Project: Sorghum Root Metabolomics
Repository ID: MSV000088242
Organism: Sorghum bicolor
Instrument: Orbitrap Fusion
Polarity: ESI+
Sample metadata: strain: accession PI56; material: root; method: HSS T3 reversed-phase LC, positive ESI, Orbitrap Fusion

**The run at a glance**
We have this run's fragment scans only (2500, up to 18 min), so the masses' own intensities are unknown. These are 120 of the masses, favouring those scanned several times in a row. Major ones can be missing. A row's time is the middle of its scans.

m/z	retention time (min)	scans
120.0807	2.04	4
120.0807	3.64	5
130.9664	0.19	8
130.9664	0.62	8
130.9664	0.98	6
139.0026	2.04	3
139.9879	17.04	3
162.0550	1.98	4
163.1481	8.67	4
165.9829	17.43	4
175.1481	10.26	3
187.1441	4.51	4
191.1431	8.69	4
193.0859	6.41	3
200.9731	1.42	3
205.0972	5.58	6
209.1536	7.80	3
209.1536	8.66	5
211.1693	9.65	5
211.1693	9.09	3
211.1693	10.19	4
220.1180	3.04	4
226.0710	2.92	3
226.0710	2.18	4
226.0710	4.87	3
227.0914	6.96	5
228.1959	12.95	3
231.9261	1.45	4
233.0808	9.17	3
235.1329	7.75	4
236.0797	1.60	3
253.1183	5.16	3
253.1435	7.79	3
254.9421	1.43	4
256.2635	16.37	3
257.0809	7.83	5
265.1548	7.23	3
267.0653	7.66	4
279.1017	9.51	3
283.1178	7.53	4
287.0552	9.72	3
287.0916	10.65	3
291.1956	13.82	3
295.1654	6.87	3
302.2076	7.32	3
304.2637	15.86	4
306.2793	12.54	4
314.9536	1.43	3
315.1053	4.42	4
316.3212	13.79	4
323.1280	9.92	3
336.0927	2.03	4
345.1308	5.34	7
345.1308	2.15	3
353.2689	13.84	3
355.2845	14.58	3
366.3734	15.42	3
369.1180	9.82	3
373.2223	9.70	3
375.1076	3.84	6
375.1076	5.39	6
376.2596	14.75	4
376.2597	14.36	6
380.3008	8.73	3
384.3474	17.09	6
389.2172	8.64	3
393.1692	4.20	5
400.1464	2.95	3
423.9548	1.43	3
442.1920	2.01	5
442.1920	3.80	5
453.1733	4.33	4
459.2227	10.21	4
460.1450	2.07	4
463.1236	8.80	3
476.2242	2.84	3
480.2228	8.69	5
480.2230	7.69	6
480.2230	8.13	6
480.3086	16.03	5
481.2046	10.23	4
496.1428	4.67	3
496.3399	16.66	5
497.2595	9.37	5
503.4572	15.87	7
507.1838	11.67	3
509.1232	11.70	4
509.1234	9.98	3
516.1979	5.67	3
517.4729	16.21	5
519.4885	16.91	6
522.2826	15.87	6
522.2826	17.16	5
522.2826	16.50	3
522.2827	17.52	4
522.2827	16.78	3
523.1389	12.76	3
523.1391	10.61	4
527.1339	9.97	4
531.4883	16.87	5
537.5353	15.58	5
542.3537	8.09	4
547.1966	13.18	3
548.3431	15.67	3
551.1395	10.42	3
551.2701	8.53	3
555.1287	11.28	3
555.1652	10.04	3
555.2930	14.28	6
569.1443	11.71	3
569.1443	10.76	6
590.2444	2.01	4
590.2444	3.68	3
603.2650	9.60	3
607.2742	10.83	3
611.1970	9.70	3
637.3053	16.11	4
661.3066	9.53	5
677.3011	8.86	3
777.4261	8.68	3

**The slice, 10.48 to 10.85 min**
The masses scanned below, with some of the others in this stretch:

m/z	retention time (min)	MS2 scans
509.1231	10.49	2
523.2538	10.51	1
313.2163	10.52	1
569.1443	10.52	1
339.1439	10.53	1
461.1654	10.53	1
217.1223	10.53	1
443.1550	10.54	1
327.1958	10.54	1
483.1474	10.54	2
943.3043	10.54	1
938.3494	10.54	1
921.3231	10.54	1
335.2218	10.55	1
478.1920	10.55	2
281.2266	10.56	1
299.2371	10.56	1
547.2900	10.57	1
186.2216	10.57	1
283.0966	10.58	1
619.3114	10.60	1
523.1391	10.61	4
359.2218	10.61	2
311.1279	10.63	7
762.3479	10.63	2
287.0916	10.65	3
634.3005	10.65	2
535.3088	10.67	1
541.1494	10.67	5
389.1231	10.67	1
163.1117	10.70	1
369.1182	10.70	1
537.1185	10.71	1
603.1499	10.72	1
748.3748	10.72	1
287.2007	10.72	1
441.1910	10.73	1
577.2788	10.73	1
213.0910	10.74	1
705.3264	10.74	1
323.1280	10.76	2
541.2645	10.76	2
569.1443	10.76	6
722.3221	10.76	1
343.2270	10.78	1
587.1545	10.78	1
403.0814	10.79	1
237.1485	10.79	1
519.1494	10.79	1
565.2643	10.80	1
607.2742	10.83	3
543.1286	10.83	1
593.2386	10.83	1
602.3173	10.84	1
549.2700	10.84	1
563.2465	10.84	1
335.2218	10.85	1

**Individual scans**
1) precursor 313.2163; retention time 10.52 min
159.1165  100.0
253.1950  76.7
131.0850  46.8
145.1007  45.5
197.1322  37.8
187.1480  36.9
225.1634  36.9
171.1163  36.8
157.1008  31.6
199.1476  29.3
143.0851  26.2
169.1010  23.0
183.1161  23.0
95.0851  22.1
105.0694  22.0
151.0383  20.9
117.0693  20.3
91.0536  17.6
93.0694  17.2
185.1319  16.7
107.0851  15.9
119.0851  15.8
Ion formula C21H29O2+; adduct and structure open.
Fragment ions: m/z 91.0536 C7H7+; m/z 93.0694 C7H9+; m/z 95.0851 C7H11+; m/z 105.0694 C8H9+; m/z 107.0851 C8H11+; m/z 117.0693 C9H9+; m/z 119.0851 C9H11+; m/z 131.0850 C10H11+; m/z 143.0851 C11H11+; m/z 145.1007 C11H13+; m/z 157.1008 C12H13+; m/z 159.1165 C12H15+; m/z 169.1010 C13H13+; m/z 171.1163 C13H15+; m/z 183.1161 C14H15+; m/z 185.1319 C14H17+; m/z 187.1480 C14H19+; m/z 197.1322 C15H17+; m/z 199.1476 C15H19+; m/z 225.1634 C17H21+; m/z 253.1950 C19H25+

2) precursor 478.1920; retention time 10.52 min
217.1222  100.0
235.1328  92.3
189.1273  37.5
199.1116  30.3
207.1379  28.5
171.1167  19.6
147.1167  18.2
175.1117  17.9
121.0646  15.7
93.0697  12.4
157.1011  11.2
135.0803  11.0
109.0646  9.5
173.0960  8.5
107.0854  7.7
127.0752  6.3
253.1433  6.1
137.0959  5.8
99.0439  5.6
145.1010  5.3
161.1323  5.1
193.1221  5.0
Tentative composition C20H32NO12+.
Fragment ions: m/z 93.0697 C7H9+; m/z 99.0439 C5H7O2+; m/z 107.0854 C8H11+; m/z 109.0646 C7H9O+; m/z 121.0646 C8H9O+; m/z 127.0752 C7H11O2+; m/z 135.0803 C9H11O+; m/z 137.0959 C9H13O+; m/z 145.1010 C11H13+; m/z 147.1167 C11H15+; m/z 157.1011 C12H13+; m/z 161.1323 C12H17+; m/z 171.1167 C13H15+; m/z 173.0960 C12H13O+; m/z 175.1117 C12H15O+; m/z 189.1273 C13H17O+; m/z 193.1221 C12H17O2+; m/z 199.1116 C14H15O+; m/z 207.1379 C13H19O2+; m/z 217.1222 C14H17O2+; m/z 235.1328 C14H19O3+; m/z 253.1433 C14H21O4+

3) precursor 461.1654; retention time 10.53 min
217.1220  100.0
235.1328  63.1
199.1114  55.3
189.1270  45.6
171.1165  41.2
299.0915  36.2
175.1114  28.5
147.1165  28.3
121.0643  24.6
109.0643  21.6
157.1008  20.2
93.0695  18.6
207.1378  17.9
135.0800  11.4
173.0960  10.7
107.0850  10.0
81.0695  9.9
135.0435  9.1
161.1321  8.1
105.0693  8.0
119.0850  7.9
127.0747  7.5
Tentative composition C20H29O12+. Another ion of the same compound would help confirm this.
Fragment ions: m/z 81.0695 C6H9+; m/z 93.0695 C7H9+; m/z 105.0693 C8H9+; m/z 107.0850 C8H11+; m/z 109.0643 C7H9O+; m/z 119.0850 C9H11+; m/z 121.0643 C8H9O+; m/z 127.0747 C7H11O2+; m/z 135.0435 C8H7O2+; m/z 135.0800 C9H11O+; m/z 147.1165 C11H15+; m/z 157.1008 C12H13+; m/z 161.1321 C12H17+; m/z 171.1165 C13H15+; m/z 173.0960 C12H13O+; m/z 175.1114 C12H15O+; m/z 189.1270 C13H17O+; m/z 199.1114 C14H15O+; m/z 207.1378 C13H19O2+; m/z 217.1220 C14H17O2+; m/z 235.1328 C14H19O3+; m/z 299.0915 C17H15O5+

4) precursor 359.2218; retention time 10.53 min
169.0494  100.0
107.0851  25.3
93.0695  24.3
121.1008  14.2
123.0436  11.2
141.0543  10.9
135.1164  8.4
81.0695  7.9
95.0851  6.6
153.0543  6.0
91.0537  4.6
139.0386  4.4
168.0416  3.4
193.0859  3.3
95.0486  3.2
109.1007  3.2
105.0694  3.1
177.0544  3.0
Ion formula C22H31O4+; adduct and structure open.
Fragment ions: m/z 81.0695 C6H9+; m/z 91.0537 C7H7+; m/z 93.0695 C7H9+; m/z 95.0851 C7H11+; m/z 107.0851 C8H11+; m/z 121.1008 C9H13+; m/z 123.0436 C7H7O2+; m/z 135.1164 C10H15+; m/z 139.0386 C7H7O3+; m/z 141.0543 C7H9O3+; m/z 153.0543 C8H9O3+; m/z 169.0494 C8H9O4+

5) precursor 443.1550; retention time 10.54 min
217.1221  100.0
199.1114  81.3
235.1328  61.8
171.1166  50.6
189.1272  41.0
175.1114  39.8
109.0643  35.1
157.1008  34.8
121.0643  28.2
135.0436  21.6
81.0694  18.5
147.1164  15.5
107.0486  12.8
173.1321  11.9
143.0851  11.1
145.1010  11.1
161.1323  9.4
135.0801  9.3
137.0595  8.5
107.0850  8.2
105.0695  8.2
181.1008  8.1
Ion C20H27O11+; neutral C20H26O11, RDBE 8; structure open.
Fragment ions: m/z 81.0694 C6H9+; m/z 105.0695 C8H9+; m/z 107.0486 C7H7O+; m/z 107.0850 C8H11+; m/z 109.0643 C7H9O+; m/z 121.0643 C8H9O+; m/z 135.0436 C8H7O2+; m/z 135.0801 C9H11O+; m/z 137.0595 C8H9O2+; m/z 143.0851 C11H11+; m/z 145.1010 C11H13+; m/z 147.1164 C11H15+; m/z 157.1008 C12H13+; m/z 161.1323 C12H17+; m/z 171.1166 C13H15+; m/z 173.1321 C13H17+; m/z 175.1114 C12H15O+; m/z 181.1008 C14H13+; m/z 189.1272 C13H17O+; m/z 199.1114 C14H15O+; m/z 217.1221 C14H17O2+; m/z 235.1328 C14H19O3+

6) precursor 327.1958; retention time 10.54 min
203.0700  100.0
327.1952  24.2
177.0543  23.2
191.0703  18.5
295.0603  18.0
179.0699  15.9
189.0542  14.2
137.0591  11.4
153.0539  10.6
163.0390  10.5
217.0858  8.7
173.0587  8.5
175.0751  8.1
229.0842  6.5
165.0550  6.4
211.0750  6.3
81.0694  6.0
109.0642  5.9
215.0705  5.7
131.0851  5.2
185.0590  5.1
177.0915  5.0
Candidate ion formulas, none certain: C21H27O3+, score 0.78. If C21H27O3+: fragment formulas: 217.0858 C13H13O3+, 215.0705 C13H11O3+, 211.0750 C14H11O2+, 203.0700 C12H11O3+, 191.0703 C11H11O3+, 189.0542 C11H9O3+, 185.0590 C12H9O2+, 179.0699 C10H11O3+, 177.0915 C11H13O2+, 177.0543 C10H9O3+, 175.0751 C11H11O2+, 173.0587 C11H9O2+, 165.0550 C9H9O3+, 163.0390 C9H7O3+, 153.0539 C8H9O3+, 137.0591 C8H9O2+, 131.0851 C10H11+, 109.0642 C7H9O+, 81.0694 C6H9+.

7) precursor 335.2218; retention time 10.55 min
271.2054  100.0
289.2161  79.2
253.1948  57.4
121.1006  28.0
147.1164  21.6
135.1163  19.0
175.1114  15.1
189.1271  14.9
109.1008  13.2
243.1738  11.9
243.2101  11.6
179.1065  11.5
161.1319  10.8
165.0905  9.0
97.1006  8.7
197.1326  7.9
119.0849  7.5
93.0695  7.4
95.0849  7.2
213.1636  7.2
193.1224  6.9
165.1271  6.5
Likely formula C20H30O4 ([M+H]+, ion C20H31O4+).
Possible structures for C20H30O4 [M+H]+ (probability): C=CC1(C)CC(O)C2(CCC3C(C)(C(=O)O)CCCC3(C)C2=O)C1, p=0.11; 8alpha-8-Hydroxy-12-oxo-13-abieten-18-oic acid, CC(C)C1=CC2(O)CCC3C(C)(C(=O)O)CCCC3(C)C2CC1=O, p=0.05; CC1C(=O)C23CCC4C(C)(C(=O)O)CCCC4(C)C2(O)CCC1C3, p=0.04; none of these, p=0.80
Fragment ions: m/z 93.0695 C7H9+; m/z 95.0849 C7H11+; m/z 97.1006 C7H13+; m/z 109.1008 C8H13+; m/z 119.0849 C9H11+; m/z 121.1006 C9H13+; m/z 135.1163 C10H15+; m/z 147.1164 C11H15+; m/z 161.1319 C12H17+; m/z 165.0905 C10H13O2+; m/z 165.1271 C11H17O+; m/z 175.1114 C12H15O+; m/z 179.1065 C11H15O2+; m/z 189.1271 C13H17O+; m/z 193.1224 C12H17O2+; m/z 213.1636 C16H21+; m/z 243.1738 C17H23O+; m/z 243.2101 C18H27+; m/z 253.1948 C19H25+; m/z 271.2054 C19H27O+; m/z 289.2161 C19H29O2+

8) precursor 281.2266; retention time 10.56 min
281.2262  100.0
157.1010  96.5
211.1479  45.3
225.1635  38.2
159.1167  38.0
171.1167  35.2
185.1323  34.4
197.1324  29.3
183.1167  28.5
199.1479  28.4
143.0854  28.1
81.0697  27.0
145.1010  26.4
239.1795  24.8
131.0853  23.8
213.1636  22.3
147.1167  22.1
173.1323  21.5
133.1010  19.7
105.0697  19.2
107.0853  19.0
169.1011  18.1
Ion formula C21H29+; adduct and structure open.
Fragment ions: m/z 81.0697 C6H9+; m/z 105.0697 C8H9+; m/z 107.0853 C8H11+; m/z 131.0853 C10H11+; m/z 133.1010 C10H13+; m/z 143.0854 C11H11+; m/z 145.1010 C11H13+; m/z 147.1167 C11H15+; m/z 157.1010 C12H13+; m/z 159.1167 C12H15+; m/z 169.1011 C13H13+; m/z 171.1167 C13H15+; m/z 173.1323 C13H17+; m/z 183.1167 C14H15+; m/z 185.1323 C14H17+; m/z 197.1324 C15H17+; m/z 199.1479 C15H19+; m/z 211.1479 C16H19+; m/z 213.1636 C16H21+; m/z 225.1635 C17H21+; m/z 239.1795 C18H23+; m/z 281.2262 precursor

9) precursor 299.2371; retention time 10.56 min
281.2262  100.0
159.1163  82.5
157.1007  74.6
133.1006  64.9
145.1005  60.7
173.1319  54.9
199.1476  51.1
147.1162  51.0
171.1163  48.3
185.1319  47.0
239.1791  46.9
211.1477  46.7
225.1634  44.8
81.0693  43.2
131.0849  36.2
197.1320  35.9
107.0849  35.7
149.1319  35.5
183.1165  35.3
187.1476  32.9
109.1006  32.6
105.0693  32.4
Ion formula C21H31O+; adduct and structure open.
Fragment ions: m/z 81.0693 C6H9+; m/z 105.0693 C8H9+; m/z 107.0849 C8H11+; m/z 109.1006 C8H13+; m/z 131.0849 C10H11+; m/z 133.1006 C10H13+; m/z 145.1005 C11H13+; m/z 147.1162 C11H15+; m/z 149.1319 C11H17+; m/z 157.1007 C12H13+; m/z 159.1163 C12H15+; m/z 171.1163 C13H15+; m/z 173.1319 C13H17+; m/z 183.1165 C14H15+; m/z 185.1319 C14H17+; m/z 187.1476 C14H19+; m/z 197.1320 C15H17+; m/z 199.1476 C15H19+; m/z 211.1477 C16H19+; m/z 225.1634 C17H21+; m/z 239.1791 C18H23+; m/z 281.2262 C21H29+

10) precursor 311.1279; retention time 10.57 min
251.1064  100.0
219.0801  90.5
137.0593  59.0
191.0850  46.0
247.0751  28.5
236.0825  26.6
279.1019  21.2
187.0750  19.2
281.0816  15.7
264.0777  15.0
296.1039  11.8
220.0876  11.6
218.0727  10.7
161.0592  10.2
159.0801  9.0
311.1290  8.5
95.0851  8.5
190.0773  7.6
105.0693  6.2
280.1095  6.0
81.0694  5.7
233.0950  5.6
Ion formula C19H19O4+; adduct and structure open.
Fragment ions: m/z 81.0694 C6H9+; m/z 95.0851 C7H11+; m/z 105.0693 C8H9+; m/z 137.0593 C8H9O2+; m/z 159.0801 C11H11O+; m/z 161.0592 C10H9O2+; m/z 187.0750 C12H11O2+; m/z 191.0850 C15H11+; m/z 218.0727 C16H10O+•; m/z 219.0801 C16H11O+; m/z 220.0876 C16H12O+•; m/z 233.0950 C17H13O+; m/z 236.0825 C16H12O2+•; m/z 247.0751 C17H11O2+; m/z 251.1064 C17H15O2+; m/z 264.0777 C17H12O3+•; m/z 296.1039 C18H16O4+•; m/z 311.1290 precursor

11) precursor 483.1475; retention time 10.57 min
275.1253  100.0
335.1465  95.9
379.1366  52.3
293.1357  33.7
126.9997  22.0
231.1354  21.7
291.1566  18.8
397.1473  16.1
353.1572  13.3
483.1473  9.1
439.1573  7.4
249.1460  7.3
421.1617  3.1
Likely formula C20H28O12 ([M+Na]+, ion C20H28NaO12+).
Fragment ions: m/z 126.9997 C3H4NaO4+; m/z 231.1354 C13H20NaO2+; m/z 249.1460 C13H22NaO3+; m/z 275.1253 C14H20NaO4+; m/z 291.1566 C15H24NaO4+; m/z 293.1357 C14H22NaO5+; m/z 335.1465 C16H24NaO6+; m/z 379.1366 C19H23O8+; m/z 397.1473 C19H25O9+; m/z 439.1573 C19H28NaO10+; m/z 483.1473 precursor

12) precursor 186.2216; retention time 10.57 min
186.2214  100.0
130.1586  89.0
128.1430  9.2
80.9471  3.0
Ion formula C12H28N+; adduct and structure open. Class: Organonitrogen compounds.
Fragment ions: m/z 128.1430 C8H18N+; m/z 130.1586 C8H20N+; m/z 186.2214 precursor

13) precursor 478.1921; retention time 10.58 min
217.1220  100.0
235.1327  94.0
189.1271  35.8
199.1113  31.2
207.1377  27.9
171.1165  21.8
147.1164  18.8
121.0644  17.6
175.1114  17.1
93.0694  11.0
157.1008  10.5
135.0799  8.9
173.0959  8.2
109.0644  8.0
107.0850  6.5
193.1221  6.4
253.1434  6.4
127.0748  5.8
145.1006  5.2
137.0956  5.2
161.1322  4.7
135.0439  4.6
Elutes with scan 11, and the two masses fit one molecule, C20H28O12, as [M+Na]+ there and [M+NH4]+ here. So this ion is probably C20H32NO12+.
Fragment ions: m/z 93.0694 C7H9+; m/z 107.0850 C8H11+; m/z 109.0644 C7H9O+; m/z 121.0644 C8H9O+; m/z 127.0748 C7H11O2+; m/z 135.0439 C8H7O2+; m/z 135.0799 C9H11O+; m/z 137.0956 C9H13O+; m/z 145.1006 C11H13+; m/z 147.1164 C11H15+; m/z 157.1008 C12H13+; m/z 161.1322 C12H17+; m/z 171.1165 C13H15+; m/z 173.0959 C12H13O+; m/z 175.1114 C12H15O+; m/z 189.1271 C13H17O+; m/z 193.1221 C12H17O2+; m/z 199.1113 C14H15O+; m/z 207.1377 C13H19O2+; m/z 217.1220 C14H17O2+; m/z 235.1327 C14H19O3+; m/z 253.1434 C14H21O4+

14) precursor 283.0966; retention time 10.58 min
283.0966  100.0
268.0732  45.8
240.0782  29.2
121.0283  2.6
Likely formula C17H14O4 ([M+H]+, ion C17H15O4+). Class: Flavonoids.
Fragment ions: m/z 121.0283 C7H5O2+; m/z 240.0782 C15H12O3+•; m/z 268.0732 C16H12O4+•; m/z 283.0966 precursor

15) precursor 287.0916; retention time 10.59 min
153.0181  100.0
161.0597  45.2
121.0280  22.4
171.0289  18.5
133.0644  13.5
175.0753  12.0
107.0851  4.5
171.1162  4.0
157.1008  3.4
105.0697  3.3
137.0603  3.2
C16H14O5, [M+H]+: isosakuranetin or an isomer (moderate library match). COc1ccc(C2CC(=O)c3c(O)cc(O)cc3O2)cc1. Belongs to Phenylpropanoids and polyketides / Flavonoids.
Fragment ions: m/z 133.0644 C9H9O+; m/z 153.0181 C7H5O4+; m/z 161.0597 C10H9O2+; m/z 171.0289 C7H7O5+

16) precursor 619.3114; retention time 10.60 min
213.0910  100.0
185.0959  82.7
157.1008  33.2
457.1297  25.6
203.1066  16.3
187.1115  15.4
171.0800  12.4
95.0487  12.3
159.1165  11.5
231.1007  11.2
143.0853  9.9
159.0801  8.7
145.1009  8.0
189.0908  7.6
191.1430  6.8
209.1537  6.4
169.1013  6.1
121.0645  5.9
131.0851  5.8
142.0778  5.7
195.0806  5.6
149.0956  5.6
Candidate ion formulas, none certain: C33H47O11+, score 0.73. Top candidate: [M+H]+ of C33H46O11. If C33H47O11+: assigned ions: 231.1007 C14H15O3+, 213.0910 C14H13O2+, 209.1537 C13H21O2+, 203.1066 C13H15O2+, 195.0806 C14H11O+, 191.1430 C13H19O+, 189.0908 C12H13O2+, 187.1115 C13H15O+, 185.0959 C13H13O+, 171.0800 C12H11O+, 169.1013 C13H13+, 159.1165 C12H15+, 159.0801 C11H11O+, 157.1008 C12H13+, 149.0956 C10H13O+, 145.1009 C11H13+, 143.0853 C11H11+, 131.0851 C10H11+, 121.0645 C8H9O+, 95.0487 C6H7O+.

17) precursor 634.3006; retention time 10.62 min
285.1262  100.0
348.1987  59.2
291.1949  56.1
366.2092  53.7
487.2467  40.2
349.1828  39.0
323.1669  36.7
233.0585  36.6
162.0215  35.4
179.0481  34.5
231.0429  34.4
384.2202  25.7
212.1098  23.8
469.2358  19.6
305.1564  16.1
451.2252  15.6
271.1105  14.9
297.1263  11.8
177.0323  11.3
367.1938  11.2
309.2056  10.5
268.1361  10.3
Tentative composition C28H48N3O11S+.
Fragment ions: m/z 162.0215 C5H8NO3S+; m/z 212.1098 C11H18NOS+; m/z 268.1361 C14H22NO2S+; m/z 291.1949 C18H27O3+; m/z 305.1564 C18H25O2S+; m/z 309.2056 C18H29O4+; m/z 323.1669 C18H27O3S+; m/z 348.1987 C20H30NO2S+; m/z 349.1828 C20H29O3S+; m/z 366.2092 C20H32NO3S+; m/z 384.2202 C20H34NO4S+; m/z 451.2252 C23H35N2O5S+; m/z 469.2358 C23H37N2O6S+; m/z 487.2467 C23H39N2O7S+

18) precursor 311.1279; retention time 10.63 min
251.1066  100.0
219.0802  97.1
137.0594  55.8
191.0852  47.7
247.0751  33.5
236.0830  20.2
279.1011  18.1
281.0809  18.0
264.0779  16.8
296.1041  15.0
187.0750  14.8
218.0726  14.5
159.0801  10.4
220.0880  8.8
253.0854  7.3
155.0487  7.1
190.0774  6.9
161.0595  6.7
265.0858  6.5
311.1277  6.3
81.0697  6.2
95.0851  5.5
Ion formula C19H19O4+; adduct and structure open.
Fragment ions: m/z 81.0697 C6H9+; m/z 95.0851 C7H11+; m/z 137.0594 C8H9O2+; m/z 155.0487 C11H7O+; m/z 159.0801 C11H11O+; m/z 161.0595 C10H9O2+; m/z 187.0750 C12H11O2+; m/z 191.0852 C15H11+; m/z 218.0726 C16H10O+•; m/z 219.0802 C16H11O+; m/z 236.0830 C16H12O2+•; m/z 247.0751 C17H11O2+; m/z 251.1066 C17H15O2+; m/z 253.0854 C16H13O3+; m/z 264.0779 C17H12O3+•; m/z 265.0858 C17H13O3+; m/z 279.1011 C18H15O3+; m/z 281.0809 C17H13O4+; m/z 296.1041 C18H16O4+•; m/z 311.1277 precursor

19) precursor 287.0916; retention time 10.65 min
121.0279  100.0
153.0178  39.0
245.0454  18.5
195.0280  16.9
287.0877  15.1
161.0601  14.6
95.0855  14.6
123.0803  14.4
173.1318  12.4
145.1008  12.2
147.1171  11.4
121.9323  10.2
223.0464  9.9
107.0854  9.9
Likely formula C16H14O5 ([M+H]+, ion C16H15O5+).
Possible structures for C16H14O5 [M+H]+ (probability): Guacetisal, COc1ccccc1OC(=O)c1ccccc1OC(C)=O, p=0.15; none of these, p=0.85
Fragment ions: m/z 107.0854 C8H11+; m/z 121.0279 C7H5O2+; m/z 123.0803 C8H11O+; m/z 153.0178 C7H5O4+; m/z 161.0601 C10H9O2+; m/z 195.0280 C9H7O5+; m/z 287.0877 precursor

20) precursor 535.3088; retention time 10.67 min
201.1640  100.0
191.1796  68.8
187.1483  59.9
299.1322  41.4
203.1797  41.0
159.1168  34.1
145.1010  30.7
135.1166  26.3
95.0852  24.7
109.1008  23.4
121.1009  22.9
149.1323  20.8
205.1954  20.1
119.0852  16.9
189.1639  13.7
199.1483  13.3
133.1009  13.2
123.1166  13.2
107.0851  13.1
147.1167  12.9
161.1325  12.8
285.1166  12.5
Small ions: 159.1168 C12H15+, 149.1323 C11H17+, 147.1167 C11H15+, 145.1010 C11H13+, 135.1166 C10H15+, 133.1009 C10H13+, 123.1166 C9H15+, 121.1009 C9H13+, 119.0852 C9H11+, 109.1008 C8H13+, 107.0851 C8H11+, 95.0852 C7H11+.

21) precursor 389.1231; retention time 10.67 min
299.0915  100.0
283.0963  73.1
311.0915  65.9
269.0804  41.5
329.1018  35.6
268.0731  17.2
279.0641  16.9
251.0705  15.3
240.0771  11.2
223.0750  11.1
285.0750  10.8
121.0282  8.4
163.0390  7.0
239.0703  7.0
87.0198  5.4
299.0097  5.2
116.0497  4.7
Likely formula C20H20O8 ([M+H]+, ion C20H21O8+).
Fragment ions: m/z 121.0282 C7H5O2+; m/z 163.0390 C9H7O3+; m/z 223.0750 C15H11O2+; m/z 239.0703 C15H11O3+; m/z 240.0771 C15H12O3+•; m/z 251.0705 C16H11O3+; m/z 268.0731 C16H12O4+•; m/z 269.0804 C16H13O4+; m/z 279.0641 C17H11O4+; m/z 283.0963 C17H15O4+; m/z 285.0750 C16H13O5+; m/z 299.0915 C17H15O5+; m/z 329.1018 C18H17O6+

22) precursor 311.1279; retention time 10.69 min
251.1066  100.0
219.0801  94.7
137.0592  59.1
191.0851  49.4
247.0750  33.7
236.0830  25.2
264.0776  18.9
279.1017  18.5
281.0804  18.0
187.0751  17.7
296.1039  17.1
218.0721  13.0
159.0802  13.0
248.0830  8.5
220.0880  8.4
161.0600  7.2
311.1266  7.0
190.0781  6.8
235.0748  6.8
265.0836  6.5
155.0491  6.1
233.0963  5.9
Ion formula C19H19O4+; adduct and structure open.
Fragment ions: m/z 137.0592 C8H9O2+; m/z 155.0491 C11H7O+; m/z 159.0802 C11H11O+; m/z 161.0600 C10H9O2+; m/z 187.0751 C12H11O2+; m/z 191.0851 C15H11+; m/z 218.0721 C16H10O+•; m/z 219.0801 C16H11O+; m/z 233.0963 C17H13O+; m/z 235.0748 C16H11O2+; m/z 236.0830 C16H12O2+•; m/z 247.0750 C17H11O2+; m/z 251.1066 C17H15O2+; m/z 264.0776 C17H12O3+•; m/z 279.1017 C18H15O3+; m/z 281.0804 C17H13O4+; m/z 296.1039 C18H16O4+•; m/z 311.1266 precursor

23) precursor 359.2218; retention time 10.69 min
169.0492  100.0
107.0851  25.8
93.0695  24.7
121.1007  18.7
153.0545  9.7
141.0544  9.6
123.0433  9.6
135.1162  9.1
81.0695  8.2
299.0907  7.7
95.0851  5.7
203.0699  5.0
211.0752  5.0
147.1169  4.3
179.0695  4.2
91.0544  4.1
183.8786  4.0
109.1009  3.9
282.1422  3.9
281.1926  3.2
Ion formula C22H31O4+; adduct and structure open.
Fragment ions: m/z 81.0695 C6H9+; m/z 91.0544 C7H7+; m/z 93.0695 C7H9+; m/z 95.0851 C7H11+; m/z 107.0851 C8H11+; m/z 121.1007 C9H13+; m/z 123.0433 C7H7O2+; m/z 135.1162 C10H15+; m/z 141.0544 C7H9O3+; m/z 147.1169 C11H15+; m/z 153.0545 C8H9O3+; m/z 169.0492 C8H9O4+; m/z 179.0695 C10H11O3+; m/z 203.0699 C12H11O3+

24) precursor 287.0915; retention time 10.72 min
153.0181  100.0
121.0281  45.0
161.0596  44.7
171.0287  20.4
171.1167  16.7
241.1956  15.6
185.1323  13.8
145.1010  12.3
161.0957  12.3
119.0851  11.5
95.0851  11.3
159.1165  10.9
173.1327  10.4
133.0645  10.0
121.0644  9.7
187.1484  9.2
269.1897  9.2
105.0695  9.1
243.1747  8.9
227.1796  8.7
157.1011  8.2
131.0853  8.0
[M+H]+ of C16H14O5, probably isosakuranetin, COc1ccc(C2CC(=O)c3c(O)cc(O)cc3O2)cc1.
Possible structures for C16H14O5 [M+H]+ (probability): isosakuranetin, COc1ccc(C2CC(=O)c3c(O)cc(O)cc3O2)cc1, p=0.80; none of these, p=0.20
Fragment ions: m/z 105.0695 C8H9+; m/z 119.0851 C9H11+; m/z 121.0281 C7H5O2+; m/z 121.0644 C8H9O+; m/z 131.0853 C10H11+; m/z 133.0645 C9H9O+; m/z 153.0181 C7H5O4+; m/z 157.1011 C12H13+; m/z 161.0596 C10H9O2+; m/z 171.0287 C7H7O5+; m/z 171.1167 C13H15+

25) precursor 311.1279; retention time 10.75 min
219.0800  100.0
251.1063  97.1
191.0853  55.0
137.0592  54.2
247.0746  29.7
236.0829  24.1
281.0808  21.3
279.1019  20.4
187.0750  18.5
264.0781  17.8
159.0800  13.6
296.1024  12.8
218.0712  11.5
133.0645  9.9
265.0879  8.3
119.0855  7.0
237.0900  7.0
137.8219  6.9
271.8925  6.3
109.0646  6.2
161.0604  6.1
Ion formula C19H19O4+; adduct and structure open.
Fragment ions: m/z 109.0646 C7H9O+; m/z 119.0855 C9H11+; m/z 133.0645 C9H9O+; m/z 137.0592 C8H9O2+; m/z 159.0800 C11H11O+; m/z 187.0750 C12H11O2+; m/z 191.0853 C15H11+; m/z 218.0712 C16H10O+•; m/z 219.0800 C16H11O+; m/z 236.0829 C16H12O2+•; m/z 237.0900 C16H13O2+; m/z 247.0746 C17H11O2+; m/z 251.1063 C17H15O2+; m/z 264.0781 C17H12O3+•; m/z 281.0808 C17H13O4+

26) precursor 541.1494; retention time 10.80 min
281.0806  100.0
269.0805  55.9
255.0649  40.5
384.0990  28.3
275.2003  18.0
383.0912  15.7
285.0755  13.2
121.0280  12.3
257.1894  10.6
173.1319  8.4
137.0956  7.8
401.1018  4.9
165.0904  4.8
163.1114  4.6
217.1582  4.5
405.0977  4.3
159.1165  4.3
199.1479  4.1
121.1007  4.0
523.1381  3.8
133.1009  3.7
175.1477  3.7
Tentative composition C31H25O9+.
Fragment ions: m/z 121.0280 C7H5O2+; m/z 137.0956 C9H13O+; m/z 159.1165 C12H15+; m/z 163.1114 C11H15O+; m/z 165.0904 C10H13O2+; m/z 255.0649 C15H11O4+; m/z 269.0805 C16H13O4+; m/z 281.0806 C17H13O4+; m/z 285.0755 C16H13O5+; m/z 383.0912 C24H15O5+; m/z 384.0990 C24H16O5+•; m/z 401.1018 C24H17O6+

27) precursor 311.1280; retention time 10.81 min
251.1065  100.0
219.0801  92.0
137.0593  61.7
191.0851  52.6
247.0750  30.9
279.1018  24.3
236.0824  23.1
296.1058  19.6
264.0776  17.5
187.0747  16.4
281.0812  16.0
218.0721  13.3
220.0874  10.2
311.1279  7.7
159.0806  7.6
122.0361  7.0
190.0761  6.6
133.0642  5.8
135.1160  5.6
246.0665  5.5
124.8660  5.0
Ion formula C19H19O4+; adduct and structure open.
Fragment ions: m/z 133.0642 C9H9O+; m/z 137.0593 C8H9O2+; m/z 159.0806 C11H11O+; m/z 187.0747 C12H11O2+; m/z 191.0851 C15H11+; m/z 218.0721 C16H10O+•; m/z 219.0801 C16H11O+; m/z 220.0874 C16H12O+•; m/z 236.0824 C16H12O2+•; m/z 247.0750 C17H11O2+; m/z 251.1065 C17H15O2+; m/z 264.0776 C17H12O3+•; m/z 311.1279 precursor

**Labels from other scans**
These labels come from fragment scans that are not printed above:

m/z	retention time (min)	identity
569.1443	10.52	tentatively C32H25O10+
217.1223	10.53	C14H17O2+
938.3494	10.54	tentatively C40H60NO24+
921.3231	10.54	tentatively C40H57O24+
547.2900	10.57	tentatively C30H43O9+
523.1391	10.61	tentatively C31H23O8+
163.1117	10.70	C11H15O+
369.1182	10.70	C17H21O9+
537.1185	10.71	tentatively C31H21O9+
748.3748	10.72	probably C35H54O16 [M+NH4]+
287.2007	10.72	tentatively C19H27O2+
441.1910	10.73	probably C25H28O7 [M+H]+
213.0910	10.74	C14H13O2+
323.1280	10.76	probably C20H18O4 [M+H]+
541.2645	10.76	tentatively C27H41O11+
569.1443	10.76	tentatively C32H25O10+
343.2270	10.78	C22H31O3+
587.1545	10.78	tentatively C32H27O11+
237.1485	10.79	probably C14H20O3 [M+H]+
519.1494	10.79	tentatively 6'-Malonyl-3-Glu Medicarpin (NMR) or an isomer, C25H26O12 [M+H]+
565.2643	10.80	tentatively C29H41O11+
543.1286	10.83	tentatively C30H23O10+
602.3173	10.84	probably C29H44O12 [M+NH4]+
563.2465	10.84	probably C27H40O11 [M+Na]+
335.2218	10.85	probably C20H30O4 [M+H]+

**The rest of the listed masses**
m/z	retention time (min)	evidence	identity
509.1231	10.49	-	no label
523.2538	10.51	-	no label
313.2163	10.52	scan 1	C21H29O2+
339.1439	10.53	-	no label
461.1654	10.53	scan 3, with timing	probably [M+H]+ of the molecule that gives 483.1474 (C20H28O12)
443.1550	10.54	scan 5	C20H27O11+
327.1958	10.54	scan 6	no label
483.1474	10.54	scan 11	probably C20H28O12 [M+Na]+
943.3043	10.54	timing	probably [2M+Na]+ of the molecule that gives 483.1474 (C20H28O12)
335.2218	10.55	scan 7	probably C20H30O4 [M+H]+
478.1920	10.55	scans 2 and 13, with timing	probably [M+NH4]+ of the molecule that gives 483.1474 (C20H28O12)
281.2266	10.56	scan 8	C21H29+
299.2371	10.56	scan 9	C21H31O+
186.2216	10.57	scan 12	C12H28N+
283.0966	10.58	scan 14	probably C17H14O4 [M+H]+
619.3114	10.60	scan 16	no label
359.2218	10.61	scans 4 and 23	C22H31O4+
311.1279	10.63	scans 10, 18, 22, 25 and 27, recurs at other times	C19H19O4+ (perhaps background, or a peak's tail)
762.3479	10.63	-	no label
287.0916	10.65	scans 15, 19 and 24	likely isosakuranetin, C16H14O5 [M+H]+
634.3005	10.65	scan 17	tentatively C28H48N3O11S+
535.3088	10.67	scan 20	no label
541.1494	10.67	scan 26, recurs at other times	tentatively C31H25O9+ (perhaps background, or a peak's tail)
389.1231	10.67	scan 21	probably C20H20O8 [M+H]+
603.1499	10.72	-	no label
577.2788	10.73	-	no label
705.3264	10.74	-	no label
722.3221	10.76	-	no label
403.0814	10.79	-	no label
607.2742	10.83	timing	probably [M+Na]+ of the molecule that gives 602.3173 (C29H44O12)
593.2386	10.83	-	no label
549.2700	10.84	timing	probably [M+H-2H2O]+ of the molecule that gives 602.3173 (C29H44O12)

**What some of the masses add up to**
- At 10.54 min, 4 masses probably come from one molecule, C20H28O12: 483.1474 [M+Na]+, 461.1654 [M+H]+, 478.1920 [M+NH4]+ and 943.3043 [2M+Na]+.
- At 10.84 min, 3 masses probably come from one molecule, C29H44O12: 602.3173 [M+NH4]+, 607.2742 [M+Na]+ and 549.2700 [M+H-2H2O]+.